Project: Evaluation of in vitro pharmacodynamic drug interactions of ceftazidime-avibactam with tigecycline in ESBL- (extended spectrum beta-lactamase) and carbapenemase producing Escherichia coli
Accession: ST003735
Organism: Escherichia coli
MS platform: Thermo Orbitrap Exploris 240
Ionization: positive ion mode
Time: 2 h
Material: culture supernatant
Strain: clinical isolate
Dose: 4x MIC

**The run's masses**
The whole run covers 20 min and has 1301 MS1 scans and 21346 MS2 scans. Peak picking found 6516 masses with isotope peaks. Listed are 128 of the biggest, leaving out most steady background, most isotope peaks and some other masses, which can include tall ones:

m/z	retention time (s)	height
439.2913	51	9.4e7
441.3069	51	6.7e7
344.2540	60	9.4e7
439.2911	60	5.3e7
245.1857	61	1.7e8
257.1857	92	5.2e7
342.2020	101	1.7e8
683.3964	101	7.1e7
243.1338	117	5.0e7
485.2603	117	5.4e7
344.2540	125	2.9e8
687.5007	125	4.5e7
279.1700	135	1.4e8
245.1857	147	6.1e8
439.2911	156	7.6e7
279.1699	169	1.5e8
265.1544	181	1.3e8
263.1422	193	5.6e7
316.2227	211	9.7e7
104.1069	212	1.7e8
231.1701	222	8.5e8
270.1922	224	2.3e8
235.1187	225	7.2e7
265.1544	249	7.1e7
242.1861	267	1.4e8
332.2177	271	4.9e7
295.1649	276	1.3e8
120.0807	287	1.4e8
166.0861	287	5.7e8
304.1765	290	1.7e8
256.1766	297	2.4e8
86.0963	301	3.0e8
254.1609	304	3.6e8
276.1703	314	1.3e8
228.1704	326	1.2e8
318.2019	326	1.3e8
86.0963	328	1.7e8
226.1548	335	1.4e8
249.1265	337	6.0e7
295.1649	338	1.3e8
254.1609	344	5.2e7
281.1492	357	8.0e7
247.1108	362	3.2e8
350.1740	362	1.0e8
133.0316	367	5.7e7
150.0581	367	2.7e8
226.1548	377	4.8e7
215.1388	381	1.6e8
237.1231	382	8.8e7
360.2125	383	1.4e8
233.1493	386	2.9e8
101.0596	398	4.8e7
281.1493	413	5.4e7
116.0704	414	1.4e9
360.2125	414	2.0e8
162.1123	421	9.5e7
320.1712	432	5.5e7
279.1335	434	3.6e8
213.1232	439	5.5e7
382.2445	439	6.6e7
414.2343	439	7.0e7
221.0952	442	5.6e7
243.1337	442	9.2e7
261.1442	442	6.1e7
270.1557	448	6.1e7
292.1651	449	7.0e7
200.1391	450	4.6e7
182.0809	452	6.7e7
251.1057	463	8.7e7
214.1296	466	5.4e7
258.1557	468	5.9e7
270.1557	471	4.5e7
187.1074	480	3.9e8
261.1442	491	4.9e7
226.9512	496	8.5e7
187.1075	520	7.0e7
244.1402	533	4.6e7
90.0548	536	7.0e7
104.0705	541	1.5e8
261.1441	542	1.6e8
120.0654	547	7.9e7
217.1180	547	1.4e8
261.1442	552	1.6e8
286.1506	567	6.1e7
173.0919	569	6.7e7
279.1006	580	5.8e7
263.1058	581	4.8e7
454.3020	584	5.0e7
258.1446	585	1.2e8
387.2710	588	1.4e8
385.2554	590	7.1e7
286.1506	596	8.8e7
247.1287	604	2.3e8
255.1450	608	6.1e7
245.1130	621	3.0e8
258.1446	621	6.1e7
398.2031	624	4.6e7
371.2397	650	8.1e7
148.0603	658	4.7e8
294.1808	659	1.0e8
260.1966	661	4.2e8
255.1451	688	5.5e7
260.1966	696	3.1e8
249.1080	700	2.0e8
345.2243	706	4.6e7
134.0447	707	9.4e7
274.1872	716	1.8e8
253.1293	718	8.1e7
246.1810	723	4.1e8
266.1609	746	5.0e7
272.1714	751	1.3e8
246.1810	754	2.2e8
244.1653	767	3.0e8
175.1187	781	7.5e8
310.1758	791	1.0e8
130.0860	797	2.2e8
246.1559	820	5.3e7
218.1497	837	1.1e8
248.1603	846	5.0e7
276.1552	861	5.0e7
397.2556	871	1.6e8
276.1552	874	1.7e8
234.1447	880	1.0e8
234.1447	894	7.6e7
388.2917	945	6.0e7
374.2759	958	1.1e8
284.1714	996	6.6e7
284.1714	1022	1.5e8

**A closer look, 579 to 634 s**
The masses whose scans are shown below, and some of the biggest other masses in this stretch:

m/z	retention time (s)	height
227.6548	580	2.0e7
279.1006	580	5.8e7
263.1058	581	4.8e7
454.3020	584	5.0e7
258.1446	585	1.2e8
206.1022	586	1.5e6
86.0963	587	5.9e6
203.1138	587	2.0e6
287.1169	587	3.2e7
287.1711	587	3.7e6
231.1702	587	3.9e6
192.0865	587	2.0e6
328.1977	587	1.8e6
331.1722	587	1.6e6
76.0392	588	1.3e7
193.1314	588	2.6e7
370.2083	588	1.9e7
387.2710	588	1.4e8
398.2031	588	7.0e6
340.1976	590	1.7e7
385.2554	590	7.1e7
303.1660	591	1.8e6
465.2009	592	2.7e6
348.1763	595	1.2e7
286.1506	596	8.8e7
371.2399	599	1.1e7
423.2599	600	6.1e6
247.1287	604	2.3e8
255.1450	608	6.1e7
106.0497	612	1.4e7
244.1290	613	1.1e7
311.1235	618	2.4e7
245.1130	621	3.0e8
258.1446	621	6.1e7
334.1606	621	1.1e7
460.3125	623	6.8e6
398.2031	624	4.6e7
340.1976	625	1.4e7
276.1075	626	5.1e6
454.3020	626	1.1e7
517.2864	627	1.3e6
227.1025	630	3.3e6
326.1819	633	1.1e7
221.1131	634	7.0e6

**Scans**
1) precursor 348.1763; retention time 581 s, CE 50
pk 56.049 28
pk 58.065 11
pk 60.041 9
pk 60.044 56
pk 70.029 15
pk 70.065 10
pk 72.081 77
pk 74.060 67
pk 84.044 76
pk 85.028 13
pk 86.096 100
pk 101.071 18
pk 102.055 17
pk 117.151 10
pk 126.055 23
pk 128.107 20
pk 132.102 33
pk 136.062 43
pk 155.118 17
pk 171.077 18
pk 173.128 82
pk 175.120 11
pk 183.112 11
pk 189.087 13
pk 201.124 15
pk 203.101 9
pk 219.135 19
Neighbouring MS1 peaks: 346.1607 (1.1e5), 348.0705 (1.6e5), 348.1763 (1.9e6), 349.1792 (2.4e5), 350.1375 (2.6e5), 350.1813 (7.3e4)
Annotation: Ion C14H26N3O7+, likely [M+H]+ of C14H25N3O7; structure open.
Fragment ions:
56.049 C3H6N+
58.065 C3H8N+
60.044 C2H6NO+
70.029 C3H4NO+
70.065 C4H8N+
72.081 C4H10N+
74.060 C3H8NO+
84.044 C4H6NO+
85.028 C4H5O2+
86.096 C5H12N+
101.071 C4H9N2O+
102.055 C4H8NO2+
126.055 C6H8NO2+
128.107 C7H14NO+
132.102 C6H14NO2+
155.118 C8H15N2O+ (loss of C6H11NO6)
173.128 C8H17N2O2+ (loss of C6H9NO5)
183.112 C9H15N2O2+ (loss of C5H11NO5)
189.087 C7H13N2O4+ (loss of C7H13NO3)
201.124 C9H17N2O3+ (loss of C5H9NO4)
219.135 C9H19N2O4+ (loss of C5H7NO3)

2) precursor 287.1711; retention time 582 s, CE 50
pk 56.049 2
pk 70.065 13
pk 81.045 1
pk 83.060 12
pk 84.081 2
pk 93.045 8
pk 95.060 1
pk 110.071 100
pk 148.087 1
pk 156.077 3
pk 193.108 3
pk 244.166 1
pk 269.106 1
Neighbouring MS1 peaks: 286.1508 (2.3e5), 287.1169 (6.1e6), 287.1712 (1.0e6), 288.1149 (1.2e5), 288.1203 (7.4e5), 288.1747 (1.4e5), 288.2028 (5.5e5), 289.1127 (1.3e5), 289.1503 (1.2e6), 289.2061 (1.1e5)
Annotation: Ion formula C12H23N4O4+; adduct and structure open. Class: Carboxylic acids and derivatives.
Fragment ions:
70.065 C4H8N+
83.060 C4H7N2+
93.045 C5H5N2+ (loss of C7H18N2O4)
110.071 C5H8N3+ (loss of C7H15NO4)

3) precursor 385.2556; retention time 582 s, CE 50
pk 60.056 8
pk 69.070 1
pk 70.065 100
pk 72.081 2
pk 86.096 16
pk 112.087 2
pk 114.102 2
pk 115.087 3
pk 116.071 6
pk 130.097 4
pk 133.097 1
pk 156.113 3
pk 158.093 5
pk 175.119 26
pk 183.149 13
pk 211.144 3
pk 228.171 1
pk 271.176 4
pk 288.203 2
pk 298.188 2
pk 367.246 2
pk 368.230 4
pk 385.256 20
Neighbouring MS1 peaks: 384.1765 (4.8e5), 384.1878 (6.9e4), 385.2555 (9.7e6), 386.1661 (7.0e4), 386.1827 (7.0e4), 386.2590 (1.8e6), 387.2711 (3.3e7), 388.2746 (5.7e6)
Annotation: Ion C17H33N6O4+, likely [M+H]+ of C17H32N6O4; structure open. Class: Polypeptides.
Structure candidates for C17H32N6O4 [M+H]+, most likely first:
prolylisoleucylarginine, CCC(C)C(NC(=O)C1CCCN1)C(=O)NC(CCCN=C(N)N)C(=O)O, p=34%
Pro-Leu-Arg, CC(C)CC(NC(=O)C1CCCN1)C(=O)NC(CCCN=C(N)N)C(=O)O, p=5%
not listed, p=61%
Fragment ions:
70.065 C4H8N+
86.096 C5H12N+
116.071 C5H10NO2+
158.093 C6H12N3O2+
175.119 C6H15N4O2+
183.149 C10H19N2O+
271.176 C12H23N4O3+ (loss of C5H10N2O)
385.256 C17H33N6O4+ (precursor)

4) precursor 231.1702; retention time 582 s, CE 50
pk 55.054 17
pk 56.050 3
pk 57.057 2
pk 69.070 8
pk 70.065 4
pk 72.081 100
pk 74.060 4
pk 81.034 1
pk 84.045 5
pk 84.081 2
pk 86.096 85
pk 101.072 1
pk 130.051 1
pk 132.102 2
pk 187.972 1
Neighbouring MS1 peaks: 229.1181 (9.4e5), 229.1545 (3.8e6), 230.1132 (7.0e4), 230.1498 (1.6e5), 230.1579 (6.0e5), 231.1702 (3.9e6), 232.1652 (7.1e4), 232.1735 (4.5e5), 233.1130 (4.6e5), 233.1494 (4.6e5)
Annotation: Ion C11H23N2O3+, likely [M+H]+ of C11H22N2O3; structure open.
Fragment ions:
55.054 C4H7+ (loss of C7H16N2O3)
69.070 C5H9+ (loss of C6H14N2O3)
72.081 C4H10N+ (loss of C7H13NO3)
74.060 C3H8NO+ (loss of C8H15NO2)
84.045 C4H6NO+ (loss of C7H17NO2)
86.096 C5H12N+ (loss of C6H11NO3)

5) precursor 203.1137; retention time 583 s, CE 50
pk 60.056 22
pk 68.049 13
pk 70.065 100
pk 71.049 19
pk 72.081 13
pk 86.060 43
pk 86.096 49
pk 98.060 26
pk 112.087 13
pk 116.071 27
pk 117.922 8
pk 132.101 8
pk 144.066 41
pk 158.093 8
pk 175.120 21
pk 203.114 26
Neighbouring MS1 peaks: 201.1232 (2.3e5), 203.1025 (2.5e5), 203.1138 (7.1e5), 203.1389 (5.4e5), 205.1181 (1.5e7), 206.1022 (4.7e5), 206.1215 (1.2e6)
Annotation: Ion formula C7H15N4O3+; adduct and structure open. Class: Carboxylic acids and derivatives.
Fragment ions:
68.049 C4H6N+ (loss of C3H9N3O3)
70.065 C4H8N+ (loss of C3H7N3O3)
71.049 C4H7O+ (loss of C3H8N4O2)
72.081 C4H10N+ (loss of C3H5N3O3)
86.060 C4H8NO+ (loss of C3H7N3O2)
86.096 C5H12N+ (loss of C2H3N3O3)
98.060 C5H8NO+ (loss of C2H7N3O2)
112.087 C5H10N3+ (loss of C2H5NO3)
116.071 C5H10NO2+ (loss of C2H5N3O)
132.101 C6H14NO2+ (loss of CHN3O)
144.066 C6H10NO3+ (loss of CH5N3)
158.093 C6H12N3O2+ (loss of CH3NO)
175.120 C6H15N4O2+ (loss of CO)
203.114 C7H15N4O3+ (precursor)

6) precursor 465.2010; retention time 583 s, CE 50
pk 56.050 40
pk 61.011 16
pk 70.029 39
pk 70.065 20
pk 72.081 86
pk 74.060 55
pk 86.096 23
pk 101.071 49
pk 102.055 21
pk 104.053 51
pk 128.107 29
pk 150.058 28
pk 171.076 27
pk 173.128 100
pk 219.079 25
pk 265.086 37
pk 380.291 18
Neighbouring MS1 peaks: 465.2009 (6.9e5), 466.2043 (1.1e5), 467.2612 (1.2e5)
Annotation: Ion C18H33N4O8S+, likely [M+H]+ of C18H32N4O8S; structure open.
Structure candidates for C18H32N4O8S [M+H]+, most likely first:
CSCCC(NC(=O)C(CC(=O)O)NC(=O)C(NC(=O)C(N)C(C)O)C(C)C)C(=O)O (in silico), p=6%
CSCCC(NC(=O)CC(NC(=O)C(NC(=O)C(N)C(C)O)C(C)C)C(=O)O)C(=O)O (in silico), p=5%
not listed, p=89%
Fragment ions:
56.050 C3H6N+
61.011 C2H5S+
70.029 C3H4NO+
70.065 C4H8N+
72.081 C4H10N+
74.060 C3H8NO+
86.096 C5H12N+
101.071 C4H9N2O+
102.055 C4H8NO2+
104.053 C4H10NS+
128.107 C7H14NO+
150.058 C5H12NO2S+
171.076 C7H11N2O3+
173.128 C8H17N2O2+
265.086 C9H17N2O5S+

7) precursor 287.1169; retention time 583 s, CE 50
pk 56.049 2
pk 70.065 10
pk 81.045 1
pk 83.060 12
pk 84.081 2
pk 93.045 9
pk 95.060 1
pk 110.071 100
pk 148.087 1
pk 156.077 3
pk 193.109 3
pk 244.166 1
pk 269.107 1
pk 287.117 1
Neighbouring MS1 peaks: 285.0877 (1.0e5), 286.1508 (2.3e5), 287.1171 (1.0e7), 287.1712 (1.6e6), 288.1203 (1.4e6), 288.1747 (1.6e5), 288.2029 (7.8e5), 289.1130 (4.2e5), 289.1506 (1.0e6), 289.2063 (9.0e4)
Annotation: Ion C11H19N4O3S+, likely [M+H]+ of C11H18N4O3S; structure open. Class: Carboxylic acids and derivatives.
Fragment ions:
70.065 C4H8N+
83.060 C4H7N2+
93.045 C5H5N2+ (loss of C6H14N2O3S)
110.071 C5H8N3+ (loss of C6H11NO3S)
287.117 C11H19N4O3S+ (precursor)

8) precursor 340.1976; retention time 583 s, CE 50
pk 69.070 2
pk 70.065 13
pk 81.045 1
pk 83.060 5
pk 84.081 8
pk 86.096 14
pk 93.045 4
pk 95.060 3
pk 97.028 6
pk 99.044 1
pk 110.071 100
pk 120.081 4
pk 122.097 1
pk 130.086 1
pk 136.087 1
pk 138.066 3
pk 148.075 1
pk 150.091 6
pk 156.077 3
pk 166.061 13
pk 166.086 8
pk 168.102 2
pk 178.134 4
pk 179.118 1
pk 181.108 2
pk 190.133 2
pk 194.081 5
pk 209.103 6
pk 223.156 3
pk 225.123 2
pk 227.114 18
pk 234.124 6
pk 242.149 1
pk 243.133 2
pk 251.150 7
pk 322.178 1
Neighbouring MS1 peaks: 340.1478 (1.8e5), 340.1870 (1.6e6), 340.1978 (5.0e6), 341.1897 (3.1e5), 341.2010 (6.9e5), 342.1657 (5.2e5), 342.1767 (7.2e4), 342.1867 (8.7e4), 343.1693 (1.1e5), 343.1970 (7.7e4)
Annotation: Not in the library, but it fragments like Histidinyl-Leucine (CC(C)CC(NC(=O)C(N)Cc1c[nH]cn1)C(=O)O) offset by +71.0371 = +C3H5NO. That gives C15H25N5O4 ([M+H]+). The formula is firmer than the structure.
Fragment ions:
69.070 C5H9+
70.065 C4H8N+
83.060 C4H7N2+
84.081 C5H10N+
86.096 C5H12N+
95.060 C5H7N2+
110.071 C5H8N3+
120.081 C8H10N+
130.086 C6H12NO2+
138.066 C6H8N3O+
156.077 C6H10N3O2+ (loss of C9H16N2O2)
166.061 C7H8N3O2+ (loss of C8H18N2O2)
178.134 C10H16N3+ (loss of C5H10N2O4)
181.108 C8H13N4O+ (loss of C7H13NO3)
209.103 C9H13N4O2+ (loss of C6H13NO2)
223.156 C11H19N4O+ (loss of C4H7NO3)
227.114 C9H15N4O3+ (loss of C6H11NO)
251.150 C12H19N4O2+ (loss of C3H7NO2)

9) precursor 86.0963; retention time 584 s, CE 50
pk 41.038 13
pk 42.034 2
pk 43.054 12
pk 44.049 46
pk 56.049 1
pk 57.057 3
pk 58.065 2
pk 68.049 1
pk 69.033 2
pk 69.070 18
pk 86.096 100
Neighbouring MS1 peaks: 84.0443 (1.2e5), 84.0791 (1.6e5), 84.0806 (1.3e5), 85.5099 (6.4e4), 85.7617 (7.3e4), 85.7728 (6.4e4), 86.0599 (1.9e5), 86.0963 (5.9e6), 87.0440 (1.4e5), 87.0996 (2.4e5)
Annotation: Ion formula C5H12N+; adduct and structure open.
Fragment ions:
41.038 C3H5+ (loss of C2H7N)
42.034 C2H4N+ (loss of C3H8)
43.054 C3H7+ (loss of C2H5N)
44.049 C2H6N+ (loss of C3H6)
58.065 C3H8N+ (loss of C2H4)
69.070 C5H9+ (loss of NH3)
86.096 C5H12N+ (precursor)

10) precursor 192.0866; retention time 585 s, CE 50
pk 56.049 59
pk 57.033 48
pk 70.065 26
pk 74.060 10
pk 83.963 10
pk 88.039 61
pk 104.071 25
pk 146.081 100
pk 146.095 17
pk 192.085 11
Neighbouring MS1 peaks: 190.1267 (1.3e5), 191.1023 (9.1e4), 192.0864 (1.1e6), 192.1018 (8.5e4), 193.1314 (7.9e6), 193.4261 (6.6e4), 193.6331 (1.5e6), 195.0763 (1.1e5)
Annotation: Ion C7H14NO5+, likely [M+H]+ of C7H13NO5; structure open. Class: Carboxylic acids and derivatives.
Structure candidates for C7H13NO5 [M+H]+, most likely first:
CC1(C(=O)O)NC(CO)(CO)CO1, p=34%
not listed, p=66%
Fragment ions:
56.049 C3H6N+ (loss of C4H8O5)
57.033 C3H5O+ (loss of C4H9NO4)
70.065 C4H8N+ (loss of C3H6O5)
74.060 C3H8NO+ (loss of C4H6O4)
88.039 C3H6NO2+ (loss of C4H8O3)
104.071 C4H10NO2+ (loss of C3H4O3)
146.081 C6H12NO3+ (loss of CH2O2)
192.085 C7H14NO5+ (precursor)

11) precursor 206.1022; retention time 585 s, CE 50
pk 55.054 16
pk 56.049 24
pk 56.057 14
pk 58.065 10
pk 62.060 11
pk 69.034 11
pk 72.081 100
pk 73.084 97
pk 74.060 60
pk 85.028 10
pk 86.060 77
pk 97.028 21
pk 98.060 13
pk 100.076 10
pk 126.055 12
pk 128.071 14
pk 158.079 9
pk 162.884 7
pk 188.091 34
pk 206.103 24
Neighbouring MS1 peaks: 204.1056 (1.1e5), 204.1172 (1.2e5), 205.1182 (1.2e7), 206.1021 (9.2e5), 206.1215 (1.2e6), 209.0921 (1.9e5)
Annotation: Ion formula C8H16NO5+; adduct and structure open.
Fragment ions:
55.054 C4H7+ (loss of C4H9NO5)
56.049 C3H6N+ (loss of C5H10O5)
58.065 C3H8N+ (loss of C5H8O5)
62.060 C2H8NO+ (loss of C6H8O4)
69.034 C4H5O+ (loss of C4H11NO4)
72.081 C4H10N+ (loss of C4H6O5)
74.060 C3H8NO+ (loss of C5H8O4)
85.028 C4H5O2+ (loss of C4H11NO3)
86.060 C4H8NO+ (loss of C4H8O4)
97.028 C5H5O2+
98.060 C5H8NO+ (loss of C3H8O4)
100.076 C5H10NO+ (loss of C3H6O4)
126.055 C6H8NO2+
128.071 C6H10NO2+ (loss of C2H6O3)
188.091 C8H14NO4+ (loss of H2O)
206.103 C8H16NO5+ (precursor)

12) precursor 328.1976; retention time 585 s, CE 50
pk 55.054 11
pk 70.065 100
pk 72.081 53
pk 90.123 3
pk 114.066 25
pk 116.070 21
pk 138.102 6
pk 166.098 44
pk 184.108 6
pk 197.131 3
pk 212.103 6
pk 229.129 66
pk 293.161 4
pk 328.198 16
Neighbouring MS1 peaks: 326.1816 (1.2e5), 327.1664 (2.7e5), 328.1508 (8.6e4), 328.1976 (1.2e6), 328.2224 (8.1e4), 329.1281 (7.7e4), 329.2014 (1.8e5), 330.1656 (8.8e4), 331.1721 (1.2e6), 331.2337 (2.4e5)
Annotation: Ion C14H26N5O4+, likely [M+H]+ of C14H25N5O4; structure open. Class: Carboxylic acids and derivatives.
Structure candidates for C14H25N5O4 [M+H]+, most likely first:
CC1NC(=NCCCC(NC(=O)C(N)C(C)C)C(=O)O)NC1=O (in silico), p=10%
not listed, p=90%
Fragment ions:
55.054 C4H7+
70.065 C4H8N+
72.081 C4H10N+
114.066 C4H8N3O+
116.070 C5H10NO2+
138.102 C7H12N3+ (loss of C7H14N2O4)
166.098 C8H12N3O+ (loss of C6H14N2O3)
184.108 C8H14N3O2+ (loss of C6H12N2O2)
212.103 C9H14N3O3+ (loss of C5H12N2O)
229.129 C9H17N4O3+ (loss of C5H9NO)
328.198 C14H26N5O4+ (precursor)

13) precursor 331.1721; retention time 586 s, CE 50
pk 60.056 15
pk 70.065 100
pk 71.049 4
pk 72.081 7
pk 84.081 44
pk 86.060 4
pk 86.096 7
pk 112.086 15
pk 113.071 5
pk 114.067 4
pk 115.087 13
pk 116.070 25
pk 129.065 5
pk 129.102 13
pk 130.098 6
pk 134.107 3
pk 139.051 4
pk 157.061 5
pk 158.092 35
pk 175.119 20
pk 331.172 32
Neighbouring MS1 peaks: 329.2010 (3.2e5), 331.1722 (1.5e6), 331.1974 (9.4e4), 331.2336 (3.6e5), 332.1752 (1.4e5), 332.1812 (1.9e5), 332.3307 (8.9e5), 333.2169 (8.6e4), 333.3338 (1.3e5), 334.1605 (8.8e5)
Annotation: Ion C12H23N6O5+, likely [M+H]+ of C12H22N6O5; structure open. Class: Carboxylic acids and derivatives.
Fragment ions:
70.065 C4H8N+
72.081 C4H10N+
84.081 C5H10N+
86.060 C4H8NO+
86.096 C5H12N+
112.086 C5H10N3+
113.071 C5H9N2O+
114.067 C4H8N3O+
115.087 C5H11N2O+
116.070 C5H10NO2+
129.065 C5H9N2O2+
129.102 C6H13N2O+
130.098 C5H12N3O+
139.051 C6H7N2O2+ (loss of C6H16N4O3)
157.061 C6H9N2O3+ (loss of C6H14N4O2)
158.092 C6H12N3O2+ (loss of C6H11N3O3)
175.119 C6H15N4O2+ (loss of C6H8N2O3)
331.172 C12H23N6O5+ (precursor)

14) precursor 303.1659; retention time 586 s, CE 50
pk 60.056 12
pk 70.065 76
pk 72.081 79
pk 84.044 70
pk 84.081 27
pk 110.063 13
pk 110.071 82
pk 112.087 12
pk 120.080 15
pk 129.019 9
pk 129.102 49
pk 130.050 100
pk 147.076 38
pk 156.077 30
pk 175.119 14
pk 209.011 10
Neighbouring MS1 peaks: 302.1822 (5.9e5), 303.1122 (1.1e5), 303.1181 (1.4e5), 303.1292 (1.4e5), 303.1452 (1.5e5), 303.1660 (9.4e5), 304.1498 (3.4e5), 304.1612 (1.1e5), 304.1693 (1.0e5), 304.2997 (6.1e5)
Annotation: Ion C12H23N4O5+, likely [M+H]+ of C12H22N4O5; structure open.
Structure candidates for C12H22N4O5 [M+H]+, most likely first:
Gly-Val-Gln, CC(C)C(NC(=O)CN)C(=O)NC(CCC(N)=O)C(=O)O, p=34%
Val-Gly-Gln, CC(C)C(N)C(=O)NCC(=O)NC(CCC(N)=O)C(=O)O, p=5%
not listed, p=61%
Fragment ions:
70.065 C4H8N+
72.081 C4H10N+
84.044 C4H6NO+
84.081 C5H10N+
110.071 C5H8N3+ (loss of C7H15NO5)
112.087 C5H10N3+ (loss of C7H13NO5)
120.080 C8H10N+ (loss of C4H13N3O5)
129.102 C6H13N2O+ (loss of C6H10N2O4)
130.050 C5H8NO3+ (loss of C7H15N3O2)
147.076 C5H11N2O3+ (loss of C7H12N2O2)
156.077 C6H10N3O2+ (loss of C6H13NO3)
175.119 C6H15N4O2+ (loss of C6H8O3)

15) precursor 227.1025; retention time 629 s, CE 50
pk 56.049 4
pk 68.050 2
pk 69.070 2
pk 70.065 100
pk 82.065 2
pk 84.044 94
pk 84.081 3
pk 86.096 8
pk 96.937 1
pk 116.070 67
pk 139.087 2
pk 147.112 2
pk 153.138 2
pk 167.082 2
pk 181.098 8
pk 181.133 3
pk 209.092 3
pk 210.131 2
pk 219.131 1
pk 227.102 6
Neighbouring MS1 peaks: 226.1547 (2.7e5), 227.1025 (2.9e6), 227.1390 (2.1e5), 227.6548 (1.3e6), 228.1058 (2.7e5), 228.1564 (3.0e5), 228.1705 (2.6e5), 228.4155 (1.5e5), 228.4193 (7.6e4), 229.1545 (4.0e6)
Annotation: Level 2: PyroGlu-Pro | C10H14N2O4 | [M+H]+ | O=C1CCC(C(=O)N2CCCC2C(=O)O)N1.
Fragment ions:
56.049 C3H6N+ (loss of C7H9NO4)
70.065 C4H8N+ pyrrolinium (proline/pyrrolidine immonium)
84.044 C4H6NO+ (*C1CCC(=O)N1)
84.081 C5H10N+ (loss of C5H5NO4)
116.070 C5H10NO2+ (loss of C5H5NO2)
181.098 C9H13N2O2+ (loss of CH2O2)
209.092 C10H13N2O3+ (loss of H2O)
227.102 C10H15N2O4+ (precursor)

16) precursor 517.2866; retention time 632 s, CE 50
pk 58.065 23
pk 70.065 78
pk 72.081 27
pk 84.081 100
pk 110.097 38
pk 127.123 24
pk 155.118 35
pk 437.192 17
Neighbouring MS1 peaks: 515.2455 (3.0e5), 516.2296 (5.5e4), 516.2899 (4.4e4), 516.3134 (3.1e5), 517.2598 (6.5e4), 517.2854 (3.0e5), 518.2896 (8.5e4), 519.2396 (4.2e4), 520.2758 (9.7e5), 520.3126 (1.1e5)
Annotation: By mass alone: 155.118 C8H15N2O+, 127.123 C7H15N2+, 110.097 C7H12N+, 84.081 C5H10N+, 72.081 C4H10N+, 70.065 C4H8N+, 58.065 C3H8N+. Possible markers: 84.081 (lysine or pipecolate immonium), 70.065 (proline immonium). Candidate ion formulas, none certain: C23H41N4O9+, score 0.20. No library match.

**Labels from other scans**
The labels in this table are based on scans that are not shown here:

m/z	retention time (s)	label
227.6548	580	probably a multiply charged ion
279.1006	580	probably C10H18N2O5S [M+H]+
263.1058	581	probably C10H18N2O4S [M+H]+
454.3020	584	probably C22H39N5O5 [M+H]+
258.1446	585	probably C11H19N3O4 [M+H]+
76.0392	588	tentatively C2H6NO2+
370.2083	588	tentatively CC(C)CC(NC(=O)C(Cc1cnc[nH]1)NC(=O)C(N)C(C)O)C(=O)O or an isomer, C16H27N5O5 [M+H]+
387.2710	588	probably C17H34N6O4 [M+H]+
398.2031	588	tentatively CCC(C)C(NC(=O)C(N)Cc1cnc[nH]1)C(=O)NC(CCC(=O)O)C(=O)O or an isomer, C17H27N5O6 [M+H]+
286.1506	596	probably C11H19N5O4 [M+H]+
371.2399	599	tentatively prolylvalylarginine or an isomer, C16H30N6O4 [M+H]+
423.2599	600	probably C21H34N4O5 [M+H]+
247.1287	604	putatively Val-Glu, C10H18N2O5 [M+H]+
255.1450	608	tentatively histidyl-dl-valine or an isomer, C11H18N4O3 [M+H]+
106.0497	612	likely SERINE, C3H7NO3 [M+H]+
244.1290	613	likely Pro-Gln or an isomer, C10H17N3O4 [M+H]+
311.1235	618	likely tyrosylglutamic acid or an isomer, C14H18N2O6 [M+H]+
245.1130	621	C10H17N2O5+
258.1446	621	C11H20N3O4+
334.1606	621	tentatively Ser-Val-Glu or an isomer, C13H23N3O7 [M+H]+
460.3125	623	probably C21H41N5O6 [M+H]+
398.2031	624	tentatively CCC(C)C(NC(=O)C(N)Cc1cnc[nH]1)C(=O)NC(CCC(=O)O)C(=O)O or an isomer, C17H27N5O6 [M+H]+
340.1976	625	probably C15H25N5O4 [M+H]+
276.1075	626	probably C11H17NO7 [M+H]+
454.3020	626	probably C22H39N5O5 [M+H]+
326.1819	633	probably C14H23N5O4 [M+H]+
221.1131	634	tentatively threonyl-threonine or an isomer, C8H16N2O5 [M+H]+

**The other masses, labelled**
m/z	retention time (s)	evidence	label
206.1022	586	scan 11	C8H16NO5+
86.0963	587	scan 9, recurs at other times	C5H12N+ (perhaps background, or a peak's tail)
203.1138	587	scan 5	C7H15N4O3+
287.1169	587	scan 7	probably C11H18N4O3S [M+H]+
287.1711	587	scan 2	C12H23N4O4+
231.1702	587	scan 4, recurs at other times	probably C11H22N2O3 [M+H]+ (perhaps background, or a peak's tail)
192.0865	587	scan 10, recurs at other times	probably C7H13NO5 [M+H]+ (perhaps background, or a peak's tail)
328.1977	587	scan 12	probably C14H25N5O4 [M+H]+
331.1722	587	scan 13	probably C12H22N6O5 [M+H]+
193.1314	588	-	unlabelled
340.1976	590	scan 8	probably C15H25N5O4 [M+H]+
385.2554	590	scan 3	probably C17H32N6O4 [M+H]+
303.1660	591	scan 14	probably C12H22N4O5 [M+H]+
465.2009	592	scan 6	probably C18H32N4O8S [M+H]+
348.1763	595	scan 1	probably C14H25N3O7 [M+H]+
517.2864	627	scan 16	unlabelled
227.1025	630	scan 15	putatively PyroGlu-Pro, C10H14N2O4 [M+H]+